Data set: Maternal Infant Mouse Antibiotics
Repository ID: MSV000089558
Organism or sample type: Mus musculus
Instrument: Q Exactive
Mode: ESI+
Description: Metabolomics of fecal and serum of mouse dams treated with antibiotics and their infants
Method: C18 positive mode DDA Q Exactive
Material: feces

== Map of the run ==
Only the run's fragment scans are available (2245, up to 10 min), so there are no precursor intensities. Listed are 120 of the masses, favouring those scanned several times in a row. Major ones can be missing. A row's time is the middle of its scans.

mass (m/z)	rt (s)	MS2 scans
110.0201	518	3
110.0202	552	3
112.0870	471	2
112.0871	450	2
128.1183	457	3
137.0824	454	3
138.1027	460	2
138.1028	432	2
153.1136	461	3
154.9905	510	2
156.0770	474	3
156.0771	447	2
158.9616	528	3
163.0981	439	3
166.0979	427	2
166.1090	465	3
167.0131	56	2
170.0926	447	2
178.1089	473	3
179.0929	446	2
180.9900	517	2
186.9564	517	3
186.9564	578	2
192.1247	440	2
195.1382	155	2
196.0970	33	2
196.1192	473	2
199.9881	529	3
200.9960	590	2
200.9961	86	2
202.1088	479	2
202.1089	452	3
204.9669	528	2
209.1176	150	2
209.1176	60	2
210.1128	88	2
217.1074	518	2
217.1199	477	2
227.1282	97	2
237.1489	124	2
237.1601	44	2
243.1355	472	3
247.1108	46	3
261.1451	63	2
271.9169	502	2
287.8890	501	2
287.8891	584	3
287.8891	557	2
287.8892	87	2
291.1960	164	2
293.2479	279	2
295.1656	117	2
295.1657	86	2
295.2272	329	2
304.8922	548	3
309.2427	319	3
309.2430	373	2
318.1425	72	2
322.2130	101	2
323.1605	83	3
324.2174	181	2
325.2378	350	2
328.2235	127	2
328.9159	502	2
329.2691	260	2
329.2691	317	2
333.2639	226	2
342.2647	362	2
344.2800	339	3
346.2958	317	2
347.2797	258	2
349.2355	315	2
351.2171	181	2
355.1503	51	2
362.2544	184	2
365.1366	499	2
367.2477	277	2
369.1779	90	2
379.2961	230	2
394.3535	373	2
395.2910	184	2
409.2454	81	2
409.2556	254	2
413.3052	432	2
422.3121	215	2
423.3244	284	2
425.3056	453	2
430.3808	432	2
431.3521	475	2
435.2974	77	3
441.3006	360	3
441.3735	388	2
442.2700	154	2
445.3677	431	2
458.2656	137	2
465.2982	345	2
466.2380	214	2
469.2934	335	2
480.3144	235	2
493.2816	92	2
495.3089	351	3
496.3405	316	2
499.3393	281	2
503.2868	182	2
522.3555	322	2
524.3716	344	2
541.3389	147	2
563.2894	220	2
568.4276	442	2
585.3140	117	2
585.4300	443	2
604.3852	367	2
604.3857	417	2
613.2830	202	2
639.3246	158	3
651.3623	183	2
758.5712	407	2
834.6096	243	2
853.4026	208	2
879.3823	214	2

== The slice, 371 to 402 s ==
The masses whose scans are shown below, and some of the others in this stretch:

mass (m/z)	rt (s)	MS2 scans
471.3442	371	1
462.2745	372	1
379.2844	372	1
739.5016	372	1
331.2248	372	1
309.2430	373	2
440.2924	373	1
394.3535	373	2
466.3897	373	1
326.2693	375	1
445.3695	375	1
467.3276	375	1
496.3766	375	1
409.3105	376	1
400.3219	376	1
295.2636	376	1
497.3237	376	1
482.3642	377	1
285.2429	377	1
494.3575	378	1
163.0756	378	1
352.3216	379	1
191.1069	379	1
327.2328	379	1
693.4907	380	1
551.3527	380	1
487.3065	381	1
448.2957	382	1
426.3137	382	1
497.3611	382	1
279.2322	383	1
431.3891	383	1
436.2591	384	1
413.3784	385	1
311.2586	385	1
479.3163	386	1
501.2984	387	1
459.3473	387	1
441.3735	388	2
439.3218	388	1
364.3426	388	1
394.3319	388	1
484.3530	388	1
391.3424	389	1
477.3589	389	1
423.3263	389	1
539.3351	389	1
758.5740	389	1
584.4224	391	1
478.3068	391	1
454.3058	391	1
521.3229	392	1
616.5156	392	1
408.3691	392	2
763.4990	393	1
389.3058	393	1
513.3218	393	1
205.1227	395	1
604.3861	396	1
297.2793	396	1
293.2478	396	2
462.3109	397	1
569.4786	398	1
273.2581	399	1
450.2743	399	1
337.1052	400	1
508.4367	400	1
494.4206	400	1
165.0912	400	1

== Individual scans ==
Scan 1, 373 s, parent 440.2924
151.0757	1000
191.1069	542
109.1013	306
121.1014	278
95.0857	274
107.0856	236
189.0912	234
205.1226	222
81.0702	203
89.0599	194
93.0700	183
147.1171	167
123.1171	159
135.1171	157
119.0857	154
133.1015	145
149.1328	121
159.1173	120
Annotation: Small ions: 159.1173 C12H15+, 151.0757 C9H11O2+, 149.1328 C11H17+, 147.1171 C11H15+, 135.1171 C10H15+, 133.1015 C10H13+, 123.1171 C9H15+, 119.0857 C9H11+, 109.1013 C8H13+, 107.0856 C8H11+, 95.0857 C7H11+, 93.0700 C7H9+, 89.0599 C4H9O2+, 81.0702 C6H9+. Possible markers: 89.0599 (polyethylene glycol unit). Formula: undetermined. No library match.

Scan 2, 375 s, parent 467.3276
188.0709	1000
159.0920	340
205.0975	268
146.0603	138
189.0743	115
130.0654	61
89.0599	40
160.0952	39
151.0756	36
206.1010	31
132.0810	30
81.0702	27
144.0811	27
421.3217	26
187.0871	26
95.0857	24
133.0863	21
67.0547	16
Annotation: The ion is C29H43N2O3+. Class: Carboxylic acids and derivatives.
Peaks:
  130.0654 C9H8N+
  146.0603 C9H8NO+
  159.0920 C10H11N2+
  188.0709 C11H10NO2+
  205.0975 C11H13N2O2+

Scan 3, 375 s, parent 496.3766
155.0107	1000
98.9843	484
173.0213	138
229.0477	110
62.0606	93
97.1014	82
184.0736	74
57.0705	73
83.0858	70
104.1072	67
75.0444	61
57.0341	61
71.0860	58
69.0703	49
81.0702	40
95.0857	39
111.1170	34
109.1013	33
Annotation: The ion is C25H55NO6P+. Class: Glycerophospholipids.
Peaks:
  57.0341 C3H5O+
  57.0705 C4H9+
  62.0606 C2H8NO+
  69.0703 C5H9+
  71.0860 C5H11+
  75.0444 C3H7O2+
  83.0858 C6H11+
  97.1014 C7H13+
  98.9843 H4O4P+
  104.1072 C5H14NO+
  155.0107 C3H8O5P+
  173.0213 C3H10O6P+
  184.0736 C5H15NO4P+

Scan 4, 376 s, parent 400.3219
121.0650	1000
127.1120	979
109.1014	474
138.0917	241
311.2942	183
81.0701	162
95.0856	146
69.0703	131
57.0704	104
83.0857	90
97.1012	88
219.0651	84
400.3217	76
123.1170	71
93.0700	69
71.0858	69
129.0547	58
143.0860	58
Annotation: The ion is C26H42NO2+.
Peaks:
  57.0704 C4H9+
  69.0703 C5H9+
  71.0858 C5H11+
  81.0701 C6H9+
  83.0857 C6H11+
  93.0700 C7H9+
  95.0856 C7H11+
  97.1012 C7H13+
  109.1014 C8H13+
  121.0650 C8H9O+
  123.1170 C9H15+
  127.1120 C8H15O+
  138.0917 C8H12NO+
  143.0860 C11H11+
  311.2942 C20H39O2+ (loss of C6H3N)
  400.3217 C26H42NO2+ (precursor)

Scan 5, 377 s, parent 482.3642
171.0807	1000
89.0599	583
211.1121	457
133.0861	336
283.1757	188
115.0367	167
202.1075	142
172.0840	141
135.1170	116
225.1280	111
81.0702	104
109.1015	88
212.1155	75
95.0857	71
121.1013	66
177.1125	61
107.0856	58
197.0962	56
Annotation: Small ions: 135.1170 C10H15+, 133.0861 C6H13O3+, 109.1015 C8H13+, 107.0856 C8H11+, 95.0857 C7H11+, 89.0599 C4H9O2+, 81.0702 C6H9+. Possible markers: 133.0861 (polyethylene glycol unit), 89.0599 (polyethylene glycol unit). Formula: undetermined. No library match.

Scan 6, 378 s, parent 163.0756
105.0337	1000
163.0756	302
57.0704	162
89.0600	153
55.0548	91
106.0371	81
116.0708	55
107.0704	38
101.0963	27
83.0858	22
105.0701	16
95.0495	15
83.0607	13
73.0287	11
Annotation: The ion is C10H11O2+. May be an in-source fragment.
Peaks:
  55.0548 C4H7+ (loss of C6H4O2)
  105.0337 C7H5O+ (loss of C3H6O)
  163.0756 C10H11O2+ (precursor)

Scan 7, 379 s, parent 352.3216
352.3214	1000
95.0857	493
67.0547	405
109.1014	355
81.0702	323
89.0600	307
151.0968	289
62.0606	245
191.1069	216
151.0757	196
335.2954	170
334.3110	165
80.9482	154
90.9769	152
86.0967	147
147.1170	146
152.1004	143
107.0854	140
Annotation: Lipid: NAE 20:2 (C22H41NO2, [M+H]+). The chain is known only by its carbons and double bonds.
Peaks:
  62.0606 C2H8NO+
  67.0547 C5H7+
  81.0702 C6H9+
  95.0857 C7H11+
  107.0854 C8H11+
  109.1014 C8H13+
  147.1170 C11H15+
  151.0757 C9H11O2+
  334.3110 C22H40NO+ (loss of H2O)
  335.2954 C22H39O2+ (loss of NH3)
  352.3214 C22H42NO2+ (precursor)

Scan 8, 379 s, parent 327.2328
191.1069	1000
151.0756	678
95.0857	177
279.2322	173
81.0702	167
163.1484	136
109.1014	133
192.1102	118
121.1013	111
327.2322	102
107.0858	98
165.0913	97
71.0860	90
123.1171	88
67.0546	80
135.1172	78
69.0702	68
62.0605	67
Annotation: Formula C22H30O2 ([M+H]+), rings plus double bonds: 8. No structure assigned.
Peaks:
  67.0546 C5H7+
  69.0702 C5H9+
  71.0860 C5H11+
  81.0702 C6H9+
  95.0857 C7H11+
  107.0858 C8H11+
  109.1014 C8H13+
  123.1171 C9H15+
  135.1172 C10H15+ (loss of C12H16O2)
  151.0756 C9H11O2+ (loss of C13H20)
  163.1484 C12H19+ (loss of C10H12O2)
  165.0913 C10H13O2+ (loss of C12H18)
  191.1069 C12H15O2+ (loss of C10H16)
  327.2322 C22H31O2+ (precursor)

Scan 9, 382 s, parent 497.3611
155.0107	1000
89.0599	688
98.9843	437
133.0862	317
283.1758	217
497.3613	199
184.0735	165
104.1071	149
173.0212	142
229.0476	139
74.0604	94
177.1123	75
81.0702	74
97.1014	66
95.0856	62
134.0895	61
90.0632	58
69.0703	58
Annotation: The ion is C30H50NaO4+. Another ion of the same compound would help confirm this.
Peaks:
  69.0703 C5H9+
  81.0702 C6H9+
  95.0856 C7H11+
  97.1014 C7H13+
  173.0212 C8H6NaO3+
  229.0476 C11H10NaO4+
  497.3613 C30H50NaO4+ (precursor)

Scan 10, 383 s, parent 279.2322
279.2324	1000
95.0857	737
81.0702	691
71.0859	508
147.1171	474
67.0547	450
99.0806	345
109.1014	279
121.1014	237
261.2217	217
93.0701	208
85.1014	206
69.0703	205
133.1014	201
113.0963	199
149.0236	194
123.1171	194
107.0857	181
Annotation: The ion is C18H31O2+.
Peaks:
  67.0547 C5H7+
  69.0703 C5H9+
  71.0859 C5H11+
  81.0702 C6H9+ (loss of C12H22O2)
  85.1014 C6H13+ (loss of C12H18O2)
  93.0701 C7H9+ (loss of C11H22O2)
  95.0857 C7H11+ (loss of C11H20O2)
  99.0806 C6H11O+ (loss of C12H20O)
  107.0857 C8H11+ (loss of C10H20O2)
  109.1014 C8H13+ (loss of C10H18O2)
  113.0963 C7H13O+ (loss of C11H18O)
  123.1171 C9H15+ (loss of C9H16O2)
  133.1014 C10H13+ (loss of C8H18O2)
  147.1171 C11H15+ (loss of C7H16O2)
  261.2217 C18H29O+ (loss of H2O)
  279.2324 C18H31O2+ (precursor)

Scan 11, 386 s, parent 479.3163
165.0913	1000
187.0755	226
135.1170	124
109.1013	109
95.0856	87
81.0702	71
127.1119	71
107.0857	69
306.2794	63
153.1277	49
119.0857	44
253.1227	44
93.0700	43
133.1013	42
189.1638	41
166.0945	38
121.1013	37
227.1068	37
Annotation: Candidate ion formulas, none certain: C31H43O4+, score 0.88. Assuming C31H43O4+: assigned ions: 253.1227 C17H17O2+, 189.1638 C14H21+, 187.0755 C12H11O2+, 165.0913 C10H13O2+, 153.1277 C10H17O+, 135.1170 C10H15+, 133.1013 C10H13+, 127.1119 C8H15O+, 119.0857 C9H11+, 109.1013 C8H13+, 107.0857 C8H11+, 95.0856 C7H11+, 93.0700 C7H9+, 81.0702 C6H9+. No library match.

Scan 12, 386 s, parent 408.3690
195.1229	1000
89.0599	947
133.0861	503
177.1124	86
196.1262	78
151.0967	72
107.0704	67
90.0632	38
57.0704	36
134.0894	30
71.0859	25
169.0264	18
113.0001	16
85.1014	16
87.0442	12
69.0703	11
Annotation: [M+NH4]+ of C22H46O5; a weak lead is 2-[2-[2-(2-tetradecoxyethoxy)ethoxy]ethoxy]ethanol, CCCCCCCCCCCCCCOCCOCCOCCOCCO or something close to it. Class: Organooxygen compounds.
Peaks:
  107.0704 C4H11O3+
  151.0967 C6H15O4+
  195.1229 C8H19O5+

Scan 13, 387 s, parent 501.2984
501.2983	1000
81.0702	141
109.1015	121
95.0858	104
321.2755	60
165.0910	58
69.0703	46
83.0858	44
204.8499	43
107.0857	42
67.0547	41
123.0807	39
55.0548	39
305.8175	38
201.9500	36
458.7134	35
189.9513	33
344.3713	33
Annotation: C31H42NaO4+; most likely C31H42O4 as [M+Na]+. No structure assigned. Another ion of the same compound would help confirm this.
Peaks:
  55.0548 C4H7+
  67.0547 C5H7+
  69.0703 C5H9+
  81.0702 C6H9+
  83.0858 C6H11+
  95.0858 C7H11+
  107.0857 C8H11+
  109.1015 C8H13+
  123.0807 C8H11O+
  165.0910 C10H13O2+
  501.2983 C31H42NaO4+ (precursor)

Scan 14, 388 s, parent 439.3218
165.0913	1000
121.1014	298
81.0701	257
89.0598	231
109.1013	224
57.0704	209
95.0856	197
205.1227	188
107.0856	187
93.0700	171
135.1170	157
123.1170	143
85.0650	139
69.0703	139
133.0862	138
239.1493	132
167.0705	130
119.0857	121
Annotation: Best ion formula, uncertain: C29H43O3+. Class: Prenol lipids.
Peaks:
  57.0704 C4H9+
  69.0703 C5H9+
  81.0701 C6H9+
  85.0650 C5H9O+
  93.0700 C7H9+
  95.0856 C7H11+
  107.0856 C8H11+
  109.1013 C8H13+
  119.0857 C9H11+
  123.1170 C9H15+
  135.1170 C10H15+
  165.0913 C10H13O2+
  167.0705 C9H11O3+
  205.1227 C13H17O2+

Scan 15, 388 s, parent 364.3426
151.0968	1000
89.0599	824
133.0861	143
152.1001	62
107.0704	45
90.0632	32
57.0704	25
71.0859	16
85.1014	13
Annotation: [M+NH4]+ of C20H42O4; a weak lead is 2-[2-(2-tetradecoxyethoxy)ethoxy]ethanol, CCCCCCCCCCCCCCOCCOCCOCCO or something close to it. Class: Organooxygen compounds.
Peaks:
  107.0704 C4H11O3+
  151.0968 C6H15O4+

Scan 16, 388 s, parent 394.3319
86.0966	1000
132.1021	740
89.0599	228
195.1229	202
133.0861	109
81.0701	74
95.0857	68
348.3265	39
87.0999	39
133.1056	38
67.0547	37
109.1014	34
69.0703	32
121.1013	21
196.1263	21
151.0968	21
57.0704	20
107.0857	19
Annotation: Tentatively the lipid FA 18:2 amide of leucine (C24H43NO3, [M+H]+).
Peaks:
  81.0701 C6H9+
  86.0966 C5H12N+
  95.0857 C7H11+
  132.1021 C6H14NO2+

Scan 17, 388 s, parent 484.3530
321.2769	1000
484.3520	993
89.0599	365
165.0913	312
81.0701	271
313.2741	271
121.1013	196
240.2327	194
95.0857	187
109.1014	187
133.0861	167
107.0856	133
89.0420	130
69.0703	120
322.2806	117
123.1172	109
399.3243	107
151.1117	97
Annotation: Small ions: 165.0913 C10H13O2+, 151.1117 C10H15O+, 133.0861 C6H13O3+, 123.1172 C9H15+, 109.1014 C8H13+, 107.0856 C8H11+, 95.0857 C7H11+, 89.0599 C4H9O2+, 81.0701 C6H9+, 69.0703 C5H9+. Possible markers: 133.0861 (polyethylene glycol unit), 89.0599 (polyethylene glycol unit). Formula: undetermined. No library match.

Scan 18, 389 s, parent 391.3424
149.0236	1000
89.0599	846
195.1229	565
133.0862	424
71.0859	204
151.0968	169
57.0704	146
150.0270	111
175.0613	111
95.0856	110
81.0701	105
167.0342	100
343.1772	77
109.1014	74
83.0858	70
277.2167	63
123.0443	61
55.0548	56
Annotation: Elutes with scan 12, and together they fit one molecule, C22H46O5, as [M+NH4]+ there and [M+H]+ here. The ion is then C22H47O5+.
Peaks:
  55.0548 C4H7+
  57.0704 C4H9+
  71.0859 C5H11+
  81.0701 C6H9+
  83.0858 C6H11+
  95.0856 C7H11+
  109.1014 C8H13+
  151.0968 C6H15O4+
  195.1229 C8H19O5+ (loss of C14H28)

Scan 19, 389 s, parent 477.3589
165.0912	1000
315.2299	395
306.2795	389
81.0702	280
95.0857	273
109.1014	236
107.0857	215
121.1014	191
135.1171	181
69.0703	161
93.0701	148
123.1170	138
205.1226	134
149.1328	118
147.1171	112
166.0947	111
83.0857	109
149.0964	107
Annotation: Best ion formula, uncertain: C29H49O5+.
Chance of each structure for C29H48O5 [M+H]+:
  CC1=C(C)C(=O)C(CCC(C)(O)CCCC(C)CCCC(C)CCCC(C)C(=O)O)=C(C)C1=O: 0.12
  Cc1c(C)c2c(c(C)c1O)CCC(C)(CCCC(C)CCCC(C)(O)CCCC(C)C(=O)O)O2 (in silico): 0.07
  something else: 0.81
Peaks:
  69.0703 C5H9+
  81.0702 C6H9+
  83.0857 C6H11+
  93.0701 C7H9+
  95.0857 C7H11+
  107.0857 C8H11+
  109.1014 C8H13+
  123.1170 C9H15+
  135.1171 C10H15+
  147.1171 C11H15+
  149.0964 C10H13O+
  149.1328 C11H17+
  165.0912 C10H13O2+
  205.1226 C13H17O2+

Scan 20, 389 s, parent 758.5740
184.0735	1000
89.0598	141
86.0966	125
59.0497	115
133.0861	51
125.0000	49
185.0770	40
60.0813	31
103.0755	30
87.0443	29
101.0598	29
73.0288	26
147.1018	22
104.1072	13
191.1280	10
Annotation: C42H81NO8P+; most likely C42H80NO8P as [M+H]+. No structure assigned. Class: Glycerophospholipids.
Peaks:
  59.0497 C3H7O+
  86.0966 C5H12N+
  125.0000 C2H6O4P+
  184.0735 C5H15NO4P+

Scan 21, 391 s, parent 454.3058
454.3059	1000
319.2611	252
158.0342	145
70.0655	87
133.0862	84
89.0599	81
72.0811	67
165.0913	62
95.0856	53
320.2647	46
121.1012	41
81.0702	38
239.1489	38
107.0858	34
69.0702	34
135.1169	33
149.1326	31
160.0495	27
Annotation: Small ions: 165.0913 C10H13O2+, 149.1326 C11H17+, 135.1169 C10H15+, 133.0862 C6H13O3+, 107.0858 C8H11+, 95.0856 C7H11+, 89.0599 C4H9O2+, 81.0702 C6H9+, 72.0811 C4H10N+, 70.0655 C4H8N+, 69.0702 C5H9+. Possible markers: 133.0862 (polyethylene glycol unit), 89.0599 (polyethylene glycol unit), 70.0655 (proline immonium). Formula: undetermined. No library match.

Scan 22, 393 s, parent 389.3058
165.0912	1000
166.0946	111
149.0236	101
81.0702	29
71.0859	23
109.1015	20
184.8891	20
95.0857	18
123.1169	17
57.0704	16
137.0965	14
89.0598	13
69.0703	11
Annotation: The ion is C25H41O3+. Class: Benzopyrans.
Peaks:
  149.0236 C8H5O3+
  165.0912 C10H13O2+

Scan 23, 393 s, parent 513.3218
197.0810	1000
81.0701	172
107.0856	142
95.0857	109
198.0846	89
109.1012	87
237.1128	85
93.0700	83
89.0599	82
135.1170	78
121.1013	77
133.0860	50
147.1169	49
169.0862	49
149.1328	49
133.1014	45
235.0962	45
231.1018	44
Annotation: Best ion formula, uncertain: C31H45O6+.
Peaks:
  81.0701 C6H9+
  93.0700 C7H9+
  95.0857 C7H11+
  107.0856 C8H11+
  109.1012 C8H13+
  133.1014 C10H13+
  135.1170 C10H15+
  147.1169 C11H15+
  149.1328 C11H17+
  169.0862 C9H13O3+
  197.0810 C10H13O4+
  231.1018 C14H15O3+
  235.0962 C13H15O4+
  237.1128 C13H17O4+

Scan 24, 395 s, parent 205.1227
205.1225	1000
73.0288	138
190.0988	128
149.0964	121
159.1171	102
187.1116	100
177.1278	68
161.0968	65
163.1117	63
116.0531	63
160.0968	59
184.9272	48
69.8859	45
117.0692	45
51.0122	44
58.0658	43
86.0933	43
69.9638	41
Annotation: The ion is C13H17O2+.
Peaks:
  73.0288 C3H5O2+ (loss of C10H12)
  117.0692 C9H9+ (loss of C4H8O2)
  149.0964 C10H13O+ (loss of C3H4O)
  159.1171 C12H15+ (loss of CH2O2)
  161.0968 C11H13O+ (loss of C2H4O)
  163.1117 C11H15O+ (loss of C2H2O)
  177.1278 C12H17O+ (loss of CO)
  187.1116 C13H15O+ (loss of H2O)
  190.0988 C12H14O2+•
  205.1225 C13H17O2+ (precursor)

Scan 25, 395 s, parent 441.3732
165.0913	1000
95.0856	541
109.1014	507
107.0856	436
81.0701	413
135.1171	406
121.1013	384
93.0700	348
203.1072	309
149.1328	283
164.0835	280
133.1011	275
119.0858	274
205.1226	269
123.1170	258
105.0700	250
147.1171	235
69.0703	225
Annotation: The ion is C30H49O2+. Class: Prenol lipids.
Peaks:
  69.0703 C5H9+
  81.0701 C6H9+
  93.0700 C7H9+
  95.0856 C7H11+
  105.0700 C8H9+
  107.0856 C8H11+
  109.1014 C8H13+
  119.0858 C9H11+
  123.1170 C9H15+
  133.1011 C10H13+
  135.1171 C10H15+
  147.1171 C11H15+
  149.1328 C11H17+
  164.0835 C10H12O2+•
  165.0913 C10H13O2+
  203.1072 C13H15O2+
  205.1226 C13H17O2+

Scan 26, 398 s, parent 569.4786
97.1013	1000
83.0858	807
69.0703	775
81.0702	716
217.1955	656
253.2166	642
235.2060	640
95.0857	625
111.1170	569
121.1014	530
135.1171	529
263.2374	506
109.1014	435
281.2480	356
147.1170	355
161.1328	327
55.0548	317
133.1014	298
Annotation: Best ion formula, uncertain: C34H65O6+.
Peaks:
  55.0548 C4H7+
  69.0703 C5H9+
  81.0702 C6H9+
  83.0858 C6H11+
  95.0857 C7H11+
  97.1013 C7H13+
  109.1014 C8H13+
  111.1170 C8H15+
  133.1014 C10H13+
  135.1171 C10H15+
  147.1170 C11H15+
  161.1328 C12H17+
  217.1955 C16H25+
  235.2060 C16H27O+
  253.2166 C16H29O2+
  263.2374 C18H31O+
  281.2480 C18H33O2+

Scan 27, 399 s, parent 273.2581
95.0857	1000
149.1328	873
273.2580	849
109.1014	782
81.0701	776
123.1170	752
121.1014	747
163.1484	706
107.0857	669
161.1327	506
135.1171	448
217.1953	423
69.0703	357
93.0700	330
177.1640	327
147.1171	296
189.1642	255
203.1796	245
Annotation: The ion is C20H33+.
Peaks:
  69.0703 C5H9+
  81.0701 C6H9+ (loss of C14H24)
  93.0700 C7H9+ (loss of C13H24)
  95.0857 C7H11+ (loss of C13H22)
  107.0857 C8H11+ (loss of C12H22)
  109.1014 C8H13+ (loss of C12H20)
  123.1170 C9H15+ (loss of C11H18)
  135.1171 C10H15+ (loss of C10H18)
  147.1171 C11H15+ (loss of C9H18)
  149.1328 C11H17+ (loss of C9H16)
  161.1327 C12H17+ (loss of C8H16)
  163.1484 C12H19+ (loss of C8H14)
  177.1640 C13H21+ (loss of C7H12)
  189.1642 C14H21+ (loss of C6H12)
  203.1796 C15H23+ (loss of C5H10)
  217.1953 C16H25+ (loss of C4H8)
  273.2580 C20H33+ (precursor)

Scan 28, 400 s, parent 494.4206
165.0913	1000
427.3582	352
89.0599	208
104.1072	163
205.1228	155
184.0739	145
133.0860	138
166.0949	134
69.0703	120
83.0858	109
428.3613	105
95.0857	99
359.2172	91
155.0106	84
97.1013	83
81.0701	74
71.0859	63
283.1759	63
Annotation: C30H56NO4+; most likely C30H52O4 as [M+NH4]+. No structure assigned. Class: Prenol lipids.
Peaks:
  69.0703 C5H9+
  71.0859 C5H11+
  81.0701 C6H9+
  83.0858 C6H11+
  95.0857 C7H11+
  97.1013 C7H13+
  165.0913 C10H13O2+
  205.1228 C13H17O2+
  427.3582 C29H47O2+

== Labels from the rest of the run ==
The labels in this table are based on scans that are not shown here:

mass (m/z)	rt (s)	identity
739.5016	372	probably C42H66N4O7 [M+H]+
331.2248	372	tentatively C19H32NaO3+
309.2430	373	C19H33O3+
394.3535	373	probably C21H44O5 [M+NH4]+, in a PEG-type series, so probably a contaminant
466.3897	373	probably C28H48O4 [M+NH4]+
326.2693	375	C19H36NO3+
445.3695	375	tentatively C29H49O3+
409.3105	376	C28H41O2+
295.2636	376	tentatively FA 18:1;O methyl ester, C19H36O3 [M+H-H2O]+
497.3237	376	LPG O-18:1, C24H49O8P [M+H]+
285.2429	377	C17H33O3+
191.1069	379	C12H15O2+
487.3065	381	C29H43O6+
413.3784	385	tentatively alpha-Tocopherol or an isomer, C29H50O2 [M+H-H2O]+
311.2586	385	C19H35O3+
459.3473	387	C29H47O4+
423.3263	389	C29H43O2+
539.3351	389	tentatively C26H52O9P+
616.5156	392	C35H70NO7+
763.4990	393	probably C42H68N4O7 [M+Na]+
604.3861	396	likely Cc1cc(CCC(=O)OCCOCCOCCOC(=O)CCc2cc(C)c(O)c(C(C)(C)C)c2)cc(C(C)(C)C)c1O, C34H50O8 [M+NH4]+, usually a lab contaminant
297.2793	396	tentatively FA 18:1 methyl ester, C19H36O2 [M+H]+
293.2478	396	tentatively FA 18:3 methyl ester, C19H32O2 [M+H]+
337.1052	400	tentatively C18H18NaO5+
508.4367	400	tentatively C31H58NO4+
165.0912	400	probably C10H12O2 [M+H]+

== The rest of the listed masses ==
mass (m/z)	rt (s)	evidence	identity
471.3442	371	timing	probably [M+Na]+ of the molecule that gives 466.3897 (C28H48O4)
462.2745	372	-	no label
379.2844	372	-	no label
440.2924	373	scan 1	no label
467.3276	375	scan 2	C29H43N2O3+
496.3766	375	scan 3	C25H55NO6P+
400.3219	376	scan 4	C26H42NO2+
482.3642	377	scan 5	no label
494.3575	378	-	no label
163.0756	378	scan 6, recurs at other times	C10H11O2+ (perhaps background, or a peak's tail)
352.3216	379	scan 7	NAE 20:2, C22H41NO2 [M+H]+
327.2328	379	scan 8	probably C22H30O2 [M+H]+
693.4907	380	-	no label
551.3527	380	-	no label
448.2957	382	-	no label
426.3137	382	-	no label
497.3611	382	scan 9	probably C30H50NaO4+
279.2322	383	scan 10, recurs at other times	C18H31O2+ (perhaps background, or a peak's tail)
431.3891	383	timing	probably [M+H]+ of the molecule that gives 413.3784 (tentatively alpha-Tocopherol or an isomer)
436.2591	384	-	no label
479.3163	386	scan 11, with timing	probably [M+H]+ of the molecule that gives 501.2984 (C31H42O4)
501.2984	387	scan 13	probably C31H42O4 [M+Na]+
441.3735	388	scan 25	C30H49O2+
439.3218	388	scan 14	tentatively C29H43O3+
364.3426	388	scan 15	tentatively 2-[2-(2-tetradecoxyethoxy)ethoxy]ethanol or an isomer, C20H42O4 [M+NH4]+, usually a lab contaminant
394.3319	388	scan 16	tentatively FA 18:2 amide of leucine, C24H43NO3 [M+H]+
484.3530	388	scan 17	no label
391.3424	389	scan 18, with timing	probably [M+H]+ of the molecule that gives 408.3691 (C22H46O5), usually a lab contaminant
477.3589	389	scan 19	tentatively C29H49O5+
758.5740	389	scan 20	probably C42H80NO8P [M+H]+
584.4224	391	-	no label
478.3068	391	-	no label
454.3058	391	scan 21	no label
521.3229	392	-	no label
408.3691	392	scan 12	tentatively 2-[2-[2-(2-tetradecoxyethoxy)ethoxy]ethoxy]ethanol or an isomer, C22H46O5 [M+NH4]+, usually a lab contaminant
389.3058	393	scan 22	C25H41O3+
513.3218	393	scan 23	tentatively C31H45O6+
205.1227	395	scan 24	C13H17O2+
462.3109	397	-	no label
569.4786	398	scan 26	tentatively C34H65O6+
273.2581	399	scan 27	C20H33+
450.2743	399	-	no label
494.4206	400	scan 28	probably C30H52O4 [M+NH4]+

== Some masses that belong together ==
- At 373 s, 2 masses probably come from one molecule, C28H48O4: 466.3897 [M+NH4]+ and 471.3442 [M+Na]+.
- At 385 s, 2 masses probably come from one molecule, tentatively alpha-Tocopherol or an isomer (C29H50O2): 413.3784 [M+H-H2O]+ and 431.3891 [M+H]+.
- At 387 s, 2 masses probably come from one molecule, C31H42O4: 501.2984 [M+Na]+ and 479.3163 [M+H]+.
- At 392 s, 2 masses probably come from one molecule, tentatively 2-[2-[2-(2-tetradecoxyethoxy)ethoxy]ethoxy]ethanol or an isomer (C22H46O5), usually a lab contaminant: 408.3691 [M+NH4]+ and 391.3424 [M+H]+.